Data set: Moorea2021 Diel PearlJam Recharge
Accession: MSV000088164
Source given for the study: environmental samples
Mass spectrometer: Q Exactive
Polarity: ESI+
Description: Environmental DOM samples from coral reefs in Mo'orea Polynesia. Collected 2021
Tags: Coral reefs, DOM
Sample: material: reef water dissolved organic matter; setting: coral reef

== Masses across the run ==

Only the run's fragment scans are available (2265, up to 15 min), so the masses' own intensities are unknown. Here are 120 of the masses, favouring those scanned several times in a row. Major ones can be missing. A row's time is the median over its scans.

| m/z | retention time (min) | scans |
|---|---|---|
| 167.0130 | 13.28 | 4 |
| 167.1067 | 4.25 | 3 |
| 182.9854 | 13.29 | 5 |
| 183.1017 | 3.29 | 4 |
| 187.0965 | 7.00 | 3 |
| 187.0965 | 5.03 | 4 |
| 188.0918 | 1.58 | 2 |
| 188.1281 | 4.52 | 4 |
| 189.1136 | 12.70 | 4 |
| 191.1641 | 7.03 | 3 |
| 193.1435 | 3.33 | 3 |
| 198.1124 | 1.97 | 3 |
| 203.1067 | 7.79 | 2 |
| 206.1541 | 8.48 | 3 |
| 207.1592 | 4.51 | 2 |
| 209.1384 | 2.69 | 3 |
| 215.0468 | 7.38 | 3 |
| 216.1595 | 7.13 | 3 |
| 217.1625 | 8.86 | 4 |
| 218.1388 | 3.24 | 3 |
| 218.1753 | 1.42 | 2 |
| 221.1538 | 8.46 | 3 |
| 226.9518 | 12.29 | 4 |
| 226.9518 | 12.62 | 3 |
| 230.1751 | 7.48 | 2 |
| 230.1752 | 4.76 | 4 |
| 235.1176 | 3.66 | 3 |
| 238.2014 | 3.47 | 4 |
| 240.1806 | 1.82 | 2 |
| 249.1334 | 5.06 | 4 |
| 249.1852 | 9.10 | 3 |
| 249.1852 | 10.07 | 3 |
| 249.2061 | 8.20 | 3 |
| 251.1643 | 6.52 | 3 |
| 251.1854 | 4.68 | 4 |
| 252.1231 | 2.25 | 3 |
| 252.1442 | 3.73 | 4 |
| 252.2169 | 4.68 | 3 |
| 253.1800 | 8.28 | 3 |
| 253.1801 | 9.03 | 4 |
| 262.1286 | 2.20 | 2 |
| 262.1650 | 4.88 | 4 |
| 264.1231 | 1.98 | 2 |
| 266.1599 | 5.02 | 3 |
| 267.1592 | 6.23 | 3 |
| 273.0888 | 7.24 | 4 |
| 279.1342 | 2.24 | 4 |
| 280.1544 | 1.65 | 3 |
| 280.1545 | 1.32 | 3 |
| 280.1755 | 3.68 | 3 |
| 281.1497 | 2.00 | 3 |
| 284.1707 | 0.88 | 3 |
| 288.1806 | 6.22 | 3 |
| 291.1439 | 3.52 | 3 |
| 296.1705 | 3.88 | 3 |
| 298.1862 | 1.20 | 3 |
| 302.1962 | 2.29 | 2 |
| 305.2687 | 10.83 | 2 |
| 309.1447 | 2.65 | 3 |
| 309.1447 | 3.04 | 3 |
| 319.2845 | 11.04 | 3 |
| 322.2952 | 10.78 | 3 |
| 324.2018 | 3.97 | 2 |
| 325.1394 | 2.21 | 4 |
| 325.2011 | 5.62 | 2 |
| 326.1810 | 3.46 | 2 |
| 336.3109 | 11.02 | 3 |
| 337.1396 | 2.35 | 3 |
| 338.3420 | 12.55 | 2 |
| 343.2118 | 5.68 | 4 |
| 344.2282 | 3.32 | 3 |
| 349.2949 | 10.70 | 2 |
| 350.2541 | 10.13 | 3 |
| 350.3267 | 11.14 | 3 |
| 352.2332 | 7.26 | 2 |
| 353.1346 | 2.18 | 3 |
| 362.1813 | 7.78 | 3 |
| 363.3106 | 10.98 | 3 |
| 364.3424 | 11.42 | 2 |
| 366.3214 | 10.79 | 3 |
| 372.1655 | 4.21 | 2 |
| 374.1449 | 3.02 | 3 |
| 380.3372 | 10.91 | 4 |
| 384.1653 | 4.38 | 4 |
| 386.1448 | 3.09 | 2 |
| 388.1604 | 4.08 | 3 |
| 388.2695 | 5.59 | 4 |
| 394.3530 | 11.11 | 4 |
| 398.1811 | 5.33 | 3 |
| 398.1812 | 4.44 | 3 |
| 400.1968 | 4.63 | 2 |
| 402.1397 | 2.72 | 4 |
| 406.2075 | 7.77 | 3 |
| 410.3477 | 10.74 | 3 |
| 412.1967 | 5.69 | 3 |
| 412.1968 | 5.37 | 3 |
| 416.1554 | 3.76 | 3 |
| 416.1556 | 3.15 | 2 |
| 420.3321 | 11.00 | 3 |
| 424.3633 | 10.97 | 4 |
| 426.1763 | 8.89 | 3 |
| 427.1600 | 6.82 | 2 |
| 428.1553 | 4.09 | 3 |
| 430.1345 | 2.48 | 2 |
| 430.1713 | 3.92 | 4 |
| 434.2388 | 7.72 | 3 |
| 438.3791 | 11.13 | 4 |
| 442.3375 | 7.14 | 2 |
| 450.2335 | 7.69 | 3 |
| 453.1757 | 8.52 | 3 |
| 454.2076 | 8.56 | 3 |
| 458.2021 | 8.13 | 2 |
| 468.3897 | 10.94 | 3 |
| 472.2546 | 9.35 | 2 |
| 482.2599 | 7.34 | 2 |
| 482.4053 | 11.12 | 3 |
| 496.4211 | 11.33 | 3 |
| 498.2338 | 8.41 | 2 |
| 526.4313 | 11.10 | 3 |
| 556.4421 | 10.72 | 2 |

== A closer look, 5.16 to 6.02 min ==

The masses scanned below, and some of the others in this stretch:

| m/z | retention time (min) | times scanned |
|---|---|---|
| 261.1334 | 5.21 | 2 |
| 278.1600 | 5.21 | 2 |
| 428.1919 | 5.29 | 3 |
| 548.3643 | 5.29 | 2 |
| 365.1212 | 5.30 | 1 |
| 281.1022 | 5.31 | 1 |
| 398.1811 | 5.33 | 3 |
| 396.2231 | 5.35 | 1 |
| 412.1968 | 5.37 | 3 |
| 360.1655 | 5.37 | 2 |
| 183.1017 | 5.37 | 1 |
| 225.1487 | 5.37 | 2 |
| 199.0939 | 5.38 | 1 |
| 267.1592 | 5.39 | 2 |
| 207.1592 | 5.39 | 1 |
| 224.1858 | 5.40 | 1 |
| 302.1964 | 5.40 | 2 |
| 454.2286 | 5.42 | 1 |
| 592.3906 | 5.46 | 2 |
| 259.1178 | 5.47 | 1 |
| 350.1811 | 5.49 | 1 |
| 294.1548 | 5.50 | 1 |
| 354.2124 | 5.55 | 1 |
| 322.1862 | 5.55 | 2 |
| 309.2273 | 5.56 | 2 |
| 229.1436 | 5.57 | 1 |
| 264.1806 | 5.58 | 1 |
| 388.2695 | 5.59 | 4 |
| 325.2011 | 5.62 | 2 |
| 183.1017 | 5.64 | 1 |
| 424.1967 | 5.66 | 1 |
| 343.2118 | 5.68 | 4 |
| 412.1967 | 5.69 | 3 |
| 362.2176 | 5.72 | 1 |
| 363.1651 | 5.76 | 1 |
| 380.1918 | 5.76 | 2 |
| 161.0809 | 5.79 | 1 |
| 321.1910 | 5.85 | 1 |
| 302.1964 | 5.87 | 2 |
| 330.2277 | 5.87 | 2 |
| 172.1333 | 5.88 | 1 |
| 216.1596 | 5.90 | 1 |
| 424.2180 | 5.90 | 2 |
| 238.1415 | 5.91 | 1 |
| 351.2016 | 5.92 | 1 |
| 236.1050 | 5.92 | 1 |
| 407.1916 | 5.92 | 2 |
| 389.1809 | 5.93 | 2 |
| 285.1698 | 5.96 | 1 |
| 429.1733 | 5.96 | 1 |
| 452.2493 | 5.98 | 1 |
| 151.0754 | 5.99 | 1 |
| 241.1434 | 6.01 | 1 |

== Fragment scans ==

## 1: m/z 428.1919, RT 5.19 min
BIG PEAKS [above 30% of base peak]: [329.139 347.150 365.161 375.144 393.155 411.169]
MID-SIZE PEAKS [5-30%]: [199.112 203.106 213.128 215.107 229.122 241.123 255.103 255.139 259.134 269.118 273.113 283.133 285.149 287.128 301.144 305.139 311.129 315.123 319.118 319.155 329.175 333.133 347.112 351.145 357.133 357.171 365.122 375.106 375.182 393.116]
Ion C20H30NO9+, likely [M+NH4]+ of C20H26O9; structure open.
Fragment ions: 393.155 C20H25O8+ (H2O + NH3 lost); 375.144 C20H23O7+ (2 H2O + NH3 lost); 365.161 C19H25O7+ (CH5NO2 lost); 365.122 C18H21O8+; 357.133 C20H21O6+; 351.145 C18H23O7+ (C2H7NO2 lost); 347.150 C19H23O6+; 347.112 C18H19O7+; 333.133 C18H21O6+; 329.139 C19H21O5+; 319.155 C18H23O5+ (C2H7NO4 lost); 319.118 C17H19O6+; 315.123 C18H19O5+; 311.129 C19H19O4+; 305.139 C17H21O5+ (C3H9NO4 lost); 301.144 C18H21O4+; 287.128 C17H19O4+; 285.149 C18H21O3+; 283.133 C18H19O3+; 269.118 C17H17O3+; 259.134 C16H19O3+ (C4H11NO6 lost); 255.139 C17H19O2+; 229.122 C15H17O2+ (C5H13NO7 lost); 215.107 C14H15O2+; 213.128 C15H17O+; 203.106 C13H15O2+; 199.112 C14H15O+

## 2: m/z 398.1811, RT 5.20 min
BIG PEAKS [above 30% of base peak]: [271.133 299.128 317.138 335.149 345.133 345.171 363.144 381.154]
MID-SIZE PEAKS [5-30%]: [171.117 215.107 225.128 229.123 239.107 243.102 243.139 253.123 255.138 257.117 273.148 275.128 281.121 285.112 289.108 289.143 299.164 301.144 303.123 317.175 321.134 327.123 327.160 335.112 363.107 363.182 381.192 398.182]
Ion C19H28NO8+, likely [M+NH4]+ of C19H24O8; structure open.
Fragment ions: 398.182 C19H28NO8+ (precursor); 381.154 C19H25O8+ (NH3 lost); 363.144 C19H23O7+ (H2O + NH3 lost); 345.133 C19H21O6+ (2 H2O + NH3 lost); 335.149 C18H23O6+ (CH5NO2 lost); 335.112 C17H19O7+; 327.123 C19H19O5+; 321.134 C17H21O6+ (C2H7NO2 lost); 317.138 C18H21O5+; 303.123 C17H19O5+; 301.144 C18H21O4+; 299.128 C18H19O4+; 289.143 C17H21O4+ (C2H7NO4 lost); 289.108 C16H17O5+; 285.112 C17H17O4+; 275.128 C16H19O4+ (C3H9NO4 lost); 273.148 C17H21O3+ (C2H7NO5 lost); 271.133 C17H19O3+; 257.117 C16H17O3+; 255.138 C17H19O2+; 253.123 C17H17O2+; 243.139 C16H19O2+ (C3H9NO6 lost); 239.107 C16H15O2+; 229.123 C15H17O2+ (C4H11NO6 lost); 225.128 C16H17O+; 215.107 C14H15O2+ (C5H13NO6 lost); 171.117 C13H15+

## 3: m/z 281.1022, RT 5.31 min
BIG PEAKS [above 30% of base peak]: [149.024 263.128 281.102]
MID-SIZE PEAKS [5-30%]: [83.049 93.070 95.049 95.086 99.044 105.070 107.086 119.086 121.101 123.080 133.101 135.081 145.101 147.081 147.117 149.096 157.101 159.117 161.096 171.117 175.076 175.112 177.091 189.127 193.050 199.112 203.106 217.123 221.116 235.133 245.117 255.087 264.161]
Ion C14H17O6+, likely [M+H]+ of C14H16O6; structure open.
Fragment ions: 281.102 C14H17O6+ (precursor); 255.087 C12H15O6+ (C2H2 lost); 203.106 C13H15O2+ (CH2O4 lost); 193.050 C10H9O4+ (C4H8O2 lost); 177.091 C11H13O2+ (C3H4O4 lost); 175.112 C12H15O+ (C2H2O5 lost); 175.076 C11H11O2+ (C3H6O4 lost); 161.096 C11H13O+ (C3H4O5 lost); 159.117 C12H15+ (C2H2O6 lost); 157.101 C12H13+ (C2H4O6 lost); 149.096 C10H13O+ (C4H4O5 lost); 149.024 C8H5O3+ (C6H12O3 lost); 147.117 C11H15+ (C3H2O6 lost); 147.081 C10H11O+ (C4H6O5 lost); 145.101 C11H13+ (C3H4O6 lost); 135.081 C9H11O+ (C5H6O5 lost); 133.101 C10H13+ (C4H4O6 lost); 123.080 C8H11O+ (C6H6O5 lost); 121.101 C9H13+ (C5H4O6 lost); 119.086 C9H11+ (C5H6O6 lost); 107.086 C8H11+ (C6H6O6 lost); 105.070 C8H9+ (C6H8O6 lost); 99.044 C5H7O2+ (C9H10O4 lost); 95.086 C7H11+ (C7H6O6 lost); 95.049 C6H7O+ (C8H10O5 lost); 93.070 C7H9+ (C7H8O6 lost); 83.049 C5H7O+ (C9H10O5 lost)

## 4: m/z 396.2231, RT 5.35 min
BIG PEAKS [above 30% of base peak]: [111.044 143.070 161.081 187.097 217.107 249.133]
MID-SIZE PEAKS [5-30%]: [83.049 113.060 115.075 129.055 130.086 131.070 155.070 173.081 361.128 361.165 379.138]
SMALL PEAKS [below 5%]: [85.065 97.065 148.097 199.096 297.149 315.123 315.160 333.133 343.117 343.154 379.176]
Ion C17H34NO9+, likely [M+NH4]+ of C17H30O9; structure open.
Fragment ions: 249.133 C11H21O6+ (C6H13NO3 lost); 217.107 C10H17O5+ (C7H17NO4 lost); 187.097 C9H15O4+; 173.081 C8H13O4+; 161.081 C7H13O4+; 155.070 C8H11O3+; 143.070 C7H11O3+; 131.070 C6H11O3+; 129.055 C6H9O3+; 115.075 C6H11O2+; 113.060 C6H9O2+; 111.044 C6H7O2+; 83.049 C5H7O+

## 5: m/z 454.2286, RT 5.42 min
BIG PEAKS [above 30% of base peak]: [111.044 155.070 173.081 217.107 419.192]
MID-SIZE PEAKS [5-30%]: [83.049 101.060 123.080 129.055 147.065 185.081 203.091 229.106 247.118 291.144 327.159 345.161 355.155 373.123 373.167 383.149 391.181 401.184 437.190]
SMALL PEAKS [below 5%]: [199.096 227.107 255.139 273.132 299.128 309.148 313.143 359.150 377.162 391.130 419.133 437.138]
Ion formula probably C19H36NO11+.
Fragment ions: 419.192 C19H31O10+ (H2O + NH3 lost); 291.144 C13H23O7+ (C6H13NO4 lost); 247.118 C11H19O6+; 217.107 C10H17O5+; 203.091 C9H15O5+; 199.096 C10H15O4+; 185.081 C9H13O4+; 173.081 C8H13O4+; 155.070 C8H11O3+; 147.065 C6H11O4+; 129.055 C6H9O3+; 123.080 C8H11O+; 111.044 C6H7O2+; 101.060 C5H9O2+; 83.049 C5H7O+

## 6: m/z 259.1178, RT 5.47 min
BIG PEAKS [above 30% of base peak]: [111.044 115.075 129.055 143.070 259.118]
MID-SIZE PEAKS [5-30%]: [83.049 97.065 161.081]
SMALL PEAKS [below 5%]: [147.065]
Ion formula C12H19O6+; adduct and structure open.
Fragment ions: 259.118 C12H19O6+ (precursor); 161.081 C7H13O4+ (C5H6O2 lost); 143.070 C7H11O3+ (C5H8O3 lost); 129.055 C6H9O3+ (C6H10O3 lost); 115.075 C6H11O2+ (C6H8O4 lost); 111.044 C6H7O2+ (C6H12O4 lost); 97.065 C6H9O+ (C6H10O5 lost); 83.049 C5H7O+ (C7H12O5 lost)

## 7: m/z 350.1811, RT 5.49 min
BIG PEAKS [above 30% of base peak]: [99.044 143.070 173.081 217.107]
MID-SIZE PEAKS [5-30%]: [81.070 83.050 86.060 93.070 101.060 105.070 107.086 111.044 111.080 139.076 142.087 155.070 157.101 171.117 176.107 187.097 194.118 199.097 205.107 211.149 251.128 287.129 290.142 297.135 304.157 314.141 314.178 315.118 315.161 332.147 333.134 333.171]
Ion formula probably C15H28NO8+.
Fragment ions: 332.147 C15H24O8+•; 251.128 C14H19O4+; 217.107 C10H17O5+ (C5H11NO3 lost); 205.107 C9H17O5+ (C6H11NO3 lost); 199.097 C10H15O4+ (C5H13NO4 lost); 187.097 C9H15O4+ (C6H13NO4 lost); 176.107 C11H14NO+; 173.081 C8H13O4+ (C7H15NO4 lost); 171.117 C13H15+; 157.101 C12H13+; 155.070 C8H11O3+ (C7H17NO5 lost); 143.070 C7H11O3+; 142.087 C7H12NO2+; 139.076 C8H11O2+; 111.080 C7H11O+; 111.044 C6H7O2+; 107.086 C8H11+; 105.070 C8H9+; 101.060 C5H9O2+; 99.044 C5H7O2+; 93.070 C7H9+; 86.060 C4H8NO+; 83.050 C5H7O+; 81.070 C6H9+

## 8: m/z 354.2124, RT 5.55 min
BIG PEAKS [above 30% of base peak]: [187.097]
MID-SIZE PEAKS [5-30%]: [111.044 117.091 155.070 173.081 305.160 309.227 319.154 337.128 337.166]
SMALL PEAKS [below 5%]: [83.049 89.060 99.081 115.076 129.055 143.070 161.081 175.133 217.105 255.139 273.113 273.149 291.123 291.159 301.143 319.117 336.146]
Ion C15H32NO8+, likely [M+NH4]+ of C15H28O8; structure open.
Fragment ions: 305.160 C14H25O7+; 187.097 C9H15O4+; 173.081 C8H13O4+; 155.070 C8H11O3+; 117.091 C6H13O2+; 111.044 C6H7O2+
Structure candidates for C15H28O8 [M+NH4]+, most likely first: COC(=O)CCCCC(=O)OCCOCCOCCOCCO (in silico) (0.07); O=C(O)CCCCCC(=O)OCCOCCOCCOCCO (in silico) (0.04); other (0.89)

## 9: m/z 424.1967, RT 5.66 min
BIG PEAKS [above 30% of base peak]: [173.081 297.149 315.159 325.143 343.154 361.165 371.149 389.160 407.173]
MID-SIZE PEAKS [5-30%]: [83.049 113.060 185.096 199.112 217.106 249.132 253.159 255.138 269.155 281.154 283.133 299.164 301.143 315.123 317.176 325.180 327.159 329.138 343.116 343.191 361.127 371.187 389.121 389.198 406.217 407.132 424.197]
Ion C21H30NO8+, likely [M+NH4]+ of C21H26O8; structure open.
Fragment ions: 424.197 C21H30NO8+ (precursor); 389.160 C21H25O7+ (H2O + NH3 lost); 371.149 C21H23O6+ (2 H2O + NH3 lost); 361.165 C20H25O6+ (CH5NO2 lost); 343.154 C20H23O5+; 329.138 C19H21O5+; 327.159 C20H23O4+; 325.143 C20H21O4+; 315.159 C19H23O4+ (C2H7NO4 lost); 315.123 C18H19O5+; 299.164 C19H23O3+ (C2H7NO5 lost); 297.149 C19H21O3+; 283.133 C18H19O3+; 281.154 C19H21O2+; 269.155 C18H21O2+ (C3H9NO6 lost); 255.138 C17H19O2+ (C4H11NO6 lost); 253.159 C18H21O+ (C3H9NO7 lost); 199.112 C14H15O+; 185.096 C13H13O+; 173.081 C8H13O4+; 113.060 C6H9O2+; 83.049 C5H7O+

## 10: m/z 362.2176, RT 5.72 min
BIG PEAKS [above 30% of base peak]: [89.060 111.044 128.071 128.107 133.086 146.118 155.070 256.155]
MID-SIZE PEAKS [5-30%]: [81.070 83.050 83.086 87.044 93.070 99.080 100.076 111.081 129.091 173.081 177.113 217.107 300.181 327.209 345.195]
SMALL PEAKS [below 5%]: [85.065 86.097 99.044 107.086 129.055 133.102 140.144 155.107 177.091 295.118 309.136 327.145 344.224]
Ion formula C17H32NO7+; adduct and structure open.
Fragment ions: 300.181 C15H26NO5+ (C2H6O2 lost); 256.155 C13H22NO4+ (C4H10O3 lost); 217.107 C10H17O5+ (C7H15NO2 lost); 177.113 C8H17O4+ (C9H15NO3 lost); 177.091 C11H13O2+; 173.081 C8H13O4+ (C9H19NO3 lost); 155.070 C8H11O3+; 146.118 C7H16NO2+; 140.144 C9H18N+; 133.102 C10H13+; 133.086 C6H13O3+; 129.091 C7H13O2+; 129.055 C6H9O3+; 128.107 C7H14NO+; 128.071 C6H10NO2+; 111.081 C7H11O+; 111.044 C6H7O2+; 100.076 C5H10NO+; 99.080 C6H11O+; 93.070 C7H9+; 89.060 C4H9O2+; 87.044 C4H7O2+; 83.086 C6H11+; 83.050 C5H7O+; 81.070 C6H9+

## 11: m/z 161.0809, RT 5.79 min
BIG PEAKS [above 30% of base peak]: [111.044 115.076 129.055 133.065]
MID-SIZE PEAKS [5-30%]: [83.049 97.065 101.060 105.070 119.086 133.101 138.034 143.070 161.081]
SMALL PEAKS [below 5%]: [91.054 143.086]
Ion formula C7H13O4+; adduct and structure open. May be an in-source fragment.
Fragment ions: 161.081 C7H13O4+ (precursor); 143.070 C7H11O3+ (H2O lost); 129.055 C6H9O3+ (CH4O lost); 115.076 C6H11O2+ (CH2O2 lost); 111.044 C6H7O2+; 101.060 C5H9O2+ (C2H4O2 lost); 97.065 C6H9O+ (CH2O2 + H2O lost); 83.049 C5H7O+ (C2H6O3 lost)

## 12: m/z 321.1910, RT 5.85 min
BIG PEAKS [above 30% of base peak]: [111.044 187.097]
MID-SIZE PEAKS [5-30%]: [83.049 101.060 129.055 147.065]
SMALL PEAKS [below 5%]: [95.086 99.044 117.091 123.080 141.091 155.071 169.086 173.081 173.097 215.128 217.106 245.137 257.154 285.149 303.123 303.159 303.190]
Ion C15H29O7+, likely [M+H]+ of C15H28O7; structure open.
Fragment ions: 217.106 C10H17O5+ (C5H12O2 lost); 187.097 C9H15O4+ (C6H14O3 lost); 173.081 C8H13O4+ (C7H16O3 lost); 147.065 C6H11O4+ (C9H18O3 lost); 129.055 C6H9O3+ (C9H20O4 lost); 111.044 C6H7O2+; 101.060 C5H9O2+; 83.049 C5H7O+
Structure candidates for C15H28O7 [M+H]+, most likely first: CC(O)COC(C)COC(C)COC(=O)CCCCC(=O)O (0.26); CC(CO)OCC(C)OCC(C)OC(=O)CCCCC(=O)O (0.12); O=C(O)CCCCC(=O)OCCCOCCCOCCCO (in silico) (0.03); other (0.59)

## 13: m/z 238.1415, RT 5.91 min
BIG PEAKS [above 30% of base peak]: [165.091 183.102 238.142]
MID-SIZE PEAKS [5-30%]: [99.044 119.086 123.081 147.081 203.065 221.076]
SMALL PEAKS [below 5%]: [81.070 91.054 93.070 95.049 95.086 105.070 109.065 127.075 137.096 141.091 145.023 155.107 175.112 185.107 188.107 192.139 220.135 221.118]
Ion formula C11H21NNaO3+; adduct and structure open. This ion alone may not settle the call.
Fragment ions: 238.142 C11H21NNaO3+ (precursor); 183.102 C10H15O3+; 165.091 C10H13O2+; 155.107 C9H15O2+ (C2H6NNaO lost); 147.081 C10H11O+; 137.096 C9H13O+; 123.081 C8H11O+; 119.086 C9H11+; 99.044 C5H7O2+ (C6H14NNaO lost); 95.086 C7H11+ (C4H10NNaO3 lost)

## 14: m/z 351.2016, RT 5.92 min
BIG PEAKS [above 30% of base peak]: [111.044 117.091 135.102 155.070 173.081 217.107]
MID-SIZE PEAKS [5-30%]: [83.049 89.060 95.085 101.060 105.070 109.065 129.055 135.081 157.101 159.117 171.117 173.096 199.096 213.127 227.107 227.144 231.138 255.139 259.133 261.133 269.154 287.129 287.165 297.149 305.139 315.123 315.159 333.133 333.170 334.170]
Ion C16H31O8+, likely [M+H]+ of C16H30O8; structure open.
Fragment ions: 261.133 C12H21O6+ (C4H10O2 lost); 231.138 C15H19O2+; 217.107 C10H17O5+ (C6H14O3 lost); 173.096 C12H13O+; 173.081 C8H13O4+ (C8H18O4 lost); 171.117 C13H15+; 159.117 C12H15+; 157.101 C12H13+; 155.070 C8H11O3+; 135.102 C6H15O3+; 135.081 C9H11O+; 129.055 C6H9O3+; 117.091 C6H13O2+; 111.044 C6H7O2+; 109.065 C7H9O+; 105.070 C8H9+; 101.060 C5H9O2+; 95.085 C7H11+; 89.060 C4H9O2+; 83.049 C5H7O+

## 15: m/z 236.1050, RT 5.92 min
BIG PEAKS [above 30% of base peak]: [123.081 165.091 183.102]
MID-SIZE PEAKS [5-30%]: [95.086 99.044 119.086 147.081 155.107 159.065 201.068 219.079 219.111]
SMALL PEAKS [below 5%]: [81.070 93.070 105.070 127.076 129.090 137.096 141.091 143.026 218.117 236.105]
Ion formula C10H19ClNO3+; adduct and structure open.
Fragment ions: 236.105 C10H19ClNO3+ (precursor); 219.079 C10H16ClO3+ (NH3 lost); 201.068 C10H14ClO2+ (H2O + NH3 lost); 155.107 C9H15O2+ (CH4ClNO lost); 123.081 C8H11O+; 119.086 C9H11+; 99.044 C5H7O2+ (C5H12ClNO lost); 95.086 C7H11+ (C3H8ClNO3 lost)

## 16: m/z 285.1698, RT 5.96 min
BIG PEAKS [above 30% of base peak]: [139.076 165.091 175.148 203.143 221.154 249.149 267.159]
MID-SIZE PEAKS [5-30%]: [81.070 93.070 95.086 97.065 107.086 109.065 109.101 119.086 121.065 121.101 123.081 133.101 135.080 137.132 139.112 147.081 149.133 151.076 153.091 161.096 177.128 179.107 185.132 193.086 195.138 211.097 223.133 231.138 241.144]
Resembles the [M+H]+ spectrum of Isolactarorufin (CC1(C)CC2C(C1)C(C)(O)C13CC1(COC3=O)C2O, m/z 267.1591); the precursor differs by +H2O. (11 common, 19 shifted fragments) That gives C15H25O5+. The scaffold is a hypothesis.
Fragment ions: 267.159 C15H23O4+ (H2O lost); 249.149 C15H21O3+ (2 H2O lost); 231.138 C15H19O2+ (3 H2O lost); 221.154 C14H21O2+ (CH2O2 + H2O lost); 203.143 C14H19O+; 195.138 C12H19O2+ (C3H6O3 lost); 185.132 C14H17+; 179.107 C11H15O2+ (C4H10O3 lost); 177.128 C12H17O+ (C3H8O4 lost); 175.148 C13H19+ (C2H6O5 lost); 165.091 C10H13O2+ (C5H12O3 lost); 153.091 C9H13O2+ (C6H12O3 lost); 151.076 C9H11O2+ (C6H14O3 lost); 149.133 C11H17+ (C4H8O5 lost); 147.081 C10H11O+; 139.076 C8H11O2+ (C7H14O3 lost); 135.080 C9H11O+ (C6H14O4 lost); 133.101 C10H13+ (C5H12O5 lost); 123.081 C8H11O+ (C7H14O4 lost); 121.065 C8H9O+ (C7H16O4 lost); 119.086 C9H11+ (C6H14O5 lost); 109.065 C7H9O+ (C8H16O4 lost); 107.086 C8H11+ (C7H14O5 lost); 97.065 C6H9O+ (C9H16O4 lost); 95.086 C7H11+ (C8H14O5 lost); 93.070 C7H9+ (C8H16O5 lost); 81.070 C6H9+

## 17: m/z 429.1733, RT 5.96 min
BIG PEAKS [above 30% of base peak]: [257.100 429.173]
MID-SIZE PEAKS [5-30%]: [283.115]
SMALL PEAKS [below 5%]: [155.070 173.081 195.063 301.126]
[M+Na]+ of C18H30O10; a weak lead is O=C(O)CCCCC(=O)OCCOCCOCCOC(=O)CCCCC(=O)O or something close to it. Likely class: Carboxylic acids and derivatives.
Fragment ions: 429.173 C18H30NaO10+ (precursor); 283.115 C12H20NaO6+ (C6H10O4 lost); 257.100 C10H18NaO6+ (C8H12O4 lost); 173.081 C8H13O4+; 155.070 C8H11O3+
Structure candidates for C18H30O10 [M+Na]+, most likely first: O=C(O)CCCCC(=O)OCCOCCOCCOC(=O)CCCCC(=O)O (0.38); other (0.62)

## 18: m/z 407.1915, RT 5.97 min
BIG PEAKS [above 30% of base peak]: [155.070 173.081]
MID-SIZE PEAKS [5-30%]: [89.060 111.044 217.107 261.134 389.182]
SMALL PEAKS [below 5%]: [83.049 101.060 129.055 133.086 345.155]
Appears at about the same time as scan 17, and together they fit one molecule, C18H30O10, as [M+Na]+ there and [M+H]+ here. That would make the ion C18H31O10+.
Fragment ions: 389.182 C18H29O9+ (H2O lost); 261.134 C12H21O6+ (C6H10O4 lost); 217.107 C10H17O5+ (C8H14O5 lost); 173.081 C8H13O4+; 155.070 C8H11O3+; 133.086 C6H13O3+; 129.055 C6H9O3+; 111.044 C6H7O2+; 89.060 C4H9O2+

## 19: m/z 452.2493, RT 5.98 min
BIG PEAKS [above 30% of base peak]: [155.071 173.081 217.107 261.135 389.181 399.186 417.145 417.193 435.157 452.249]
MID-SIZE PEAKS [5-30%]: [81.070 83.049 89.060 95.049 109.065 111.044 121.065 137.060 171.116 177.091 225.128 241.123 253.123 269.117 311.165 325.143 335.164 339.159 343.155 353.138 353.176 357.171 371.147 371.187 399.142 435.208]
Ion C20H38NO10+, likely [M+NH4]+ of C20H34O10; structure open.

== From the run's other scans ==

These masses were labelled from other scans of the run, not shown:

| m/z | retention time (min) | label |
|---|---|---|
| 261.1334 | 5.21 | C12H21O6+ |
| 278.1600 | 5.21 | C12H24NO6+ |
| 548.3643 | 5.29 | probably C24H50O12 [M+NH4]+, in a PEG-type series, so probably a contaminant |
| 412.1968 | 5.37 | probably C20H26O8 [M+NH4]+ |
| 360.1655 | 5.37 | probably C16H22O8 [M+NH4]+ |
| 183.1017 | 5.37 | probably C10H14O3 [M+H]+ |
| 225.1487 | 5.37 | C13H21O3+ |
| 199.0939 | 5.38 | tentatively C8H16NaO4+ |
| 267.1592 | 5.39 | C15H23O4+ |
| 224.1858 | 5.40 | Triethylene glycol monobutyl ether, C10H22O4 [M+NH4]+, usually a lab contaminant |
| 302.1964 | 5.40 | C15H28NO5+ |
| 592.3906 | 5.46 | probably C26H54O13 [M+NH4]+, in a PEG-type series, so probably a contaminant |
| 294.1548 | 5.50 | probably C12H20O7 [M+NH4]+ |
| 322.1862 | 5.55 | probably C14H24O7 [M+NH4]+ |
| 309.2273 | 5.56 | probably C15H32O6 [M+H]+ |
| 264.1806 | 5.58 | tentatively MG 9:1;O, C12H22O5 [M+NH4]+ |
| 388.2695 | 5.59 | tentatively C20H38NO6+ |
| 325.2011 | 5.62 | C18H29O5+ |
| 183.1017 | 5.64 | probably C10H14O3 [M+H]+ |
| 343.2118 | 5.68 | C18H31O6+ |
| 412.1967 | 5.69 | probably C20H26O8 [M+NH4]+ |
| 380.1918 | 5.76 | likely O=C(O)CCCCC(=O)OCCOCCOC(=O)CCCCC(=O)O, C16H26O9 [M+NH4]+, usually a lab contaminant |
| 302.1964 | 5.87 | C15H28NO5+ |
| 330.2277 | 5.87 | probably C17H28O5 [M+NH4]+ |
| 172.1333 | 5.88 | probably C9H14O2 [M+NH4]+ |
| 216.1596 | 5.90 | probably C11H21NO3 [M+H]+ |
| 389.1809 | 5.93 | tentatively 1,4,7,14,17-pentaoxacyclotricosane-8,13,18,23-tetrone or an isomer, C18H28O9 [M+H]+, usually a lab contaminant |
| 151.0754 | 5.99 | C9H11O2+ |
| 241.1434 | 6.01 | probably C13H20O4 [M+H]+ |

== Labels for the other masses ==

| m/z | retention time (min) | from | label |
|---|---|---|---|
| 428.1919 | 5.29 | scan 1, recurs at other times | probably C20H26O9 [M+NH4]+ (perhaps background, or a peak's tail) |
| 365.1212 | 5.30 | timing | probably [M+Na]+ of the molecule that gives 360.1655 (C16H22O8) |
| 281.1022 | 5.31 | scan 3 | probably C14H16O6 [M+H]+ |
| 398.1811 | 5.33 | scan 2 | probably C19H24O8 [M+NH4]+ |
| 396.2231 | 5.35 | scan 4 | probably C17H30O9 [M+NH4]+ |
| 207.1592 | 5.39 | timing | probably [M+H]+ of the molecule that gives 224.1858 (Triethylene glycol monobutyl ether), usually a lab contaminant |
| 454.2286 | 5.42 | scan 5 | tentatively C19H36NO11+ |
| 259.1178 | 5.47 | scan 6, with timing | probably [M+H-H2O]+ of the molecule that gives 294.1548 (C12H20O7) |
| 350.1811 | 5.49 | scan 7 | tentatively C15H28NO8+ |
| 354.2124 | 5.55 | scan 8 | probably C15H28O8 [M+NH4]+ |
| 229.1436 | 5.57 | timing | probably [M+H-H2O]+ of the molecule that gives 264.1806 (tentatively MG 9:1;O) |
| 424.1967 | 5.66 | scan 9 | probably C21H26O8 [M+NH4]+ |
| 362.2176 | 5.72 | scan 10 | C17H32NO7+ |
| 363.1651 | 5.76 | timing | probably [M+H]+ of the molecule that gives 380.1918 (likely O=C(O)CCCCC(=O)OCCOCCOC(=O)CCCCC(=O)O), usually a lab contaminant |
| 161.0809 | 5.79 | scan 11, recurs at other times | C7H13O4+ (perhaps background, or a peak's tail) |
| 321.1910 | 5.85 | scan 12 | probably C15H28O7 [M+H]+ |
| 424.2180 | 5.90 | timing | probably [M+NH4]+ of the molecule that gives 429.1733 (tentatively O=C(O)CCCCC(=O)OCCOCCOCCOC(=O)CCCCC(=O)O or an isomer), usually a lab contaminant |
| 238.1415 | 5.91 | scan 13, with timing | probably [M+Na]+ of the molecule that gives 216.1596 (C11H21NO3) |
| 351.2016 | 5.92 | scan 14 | probably C16H30O8 [M+H]+ |
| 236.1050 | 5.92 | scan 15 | C10H19ClNO3+ |
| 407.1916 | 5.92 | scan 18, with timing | probably [M+H]+ of the molecule that gives 429.1733 (tentatively O=C(O)CCCCC(=O)OCCOCCOCCOC(=O)CCCCC(=O)O or an isomer), usually a lab contaminant |
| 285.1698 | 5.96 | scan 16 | C15H25O5+ |
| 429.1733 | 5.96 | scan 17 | tentatively O=C(O)CCCCC(=O)OCCOCCOCCOC(=O)CCCCC(=O)O or an isomer, C18H30O10 [M+Na]+, usually a lab contaminant |
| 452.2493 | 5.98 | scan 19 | probably C20H34O10 [M+NH4]+ |

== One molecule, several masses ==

- At 5.37 min, 2 masses probably come from one molecule, C16H22O8: 360.1655 [M+NH4]+ and 365.1212 [M+Na]+.
- At 5.40 min, 2 masses probably come from one molecule, Triethylene glycol monobutyl ether (C10H22O4), usually a lab contaminant: 224.1858 [M+NH4]+ and 207.1592 [M+H]+.
- At 5.50 min, 2 masses probably come from one molecule, C12H20O7: 294.1548 [M+NH4]+ and 259.1178 [M+H-H2O]+.
- At 5.58 min, 2 masses probably come from one molecule, tentatively MG 9:1;O (C12H22O5): 264.1806 [M+NH4]+ and 229.1436 [M+H-H2O]+.
- At 5.76 min, 2 masses probably come from one molecule, likely O=C(O)CCCCC(=O)OCCOCCOC(=O)CCCCC(=O)O (C16H26O9), usually a lab contaminant: 380.1918 [M+NH4]+ and 363.1651 [M+H]+.
- At 5.90 min, 2 masses probably come from one molecule, C11H21NO3: 216.1596 [M+H]+ and 238.1415 [M+Na]+.
- At 5.96 min, 3 masses probably come from one molecule, tentatively O=C(O)CCCCC(=O)OCCOCCOCCOC(=O)CCCCC(=O)O or an isomer (C18H30O10), usually a lab contaminant: 429.1733 [M+Na]+, 407.1916 [M+H]+ and 424.2180 [M+NH4]+.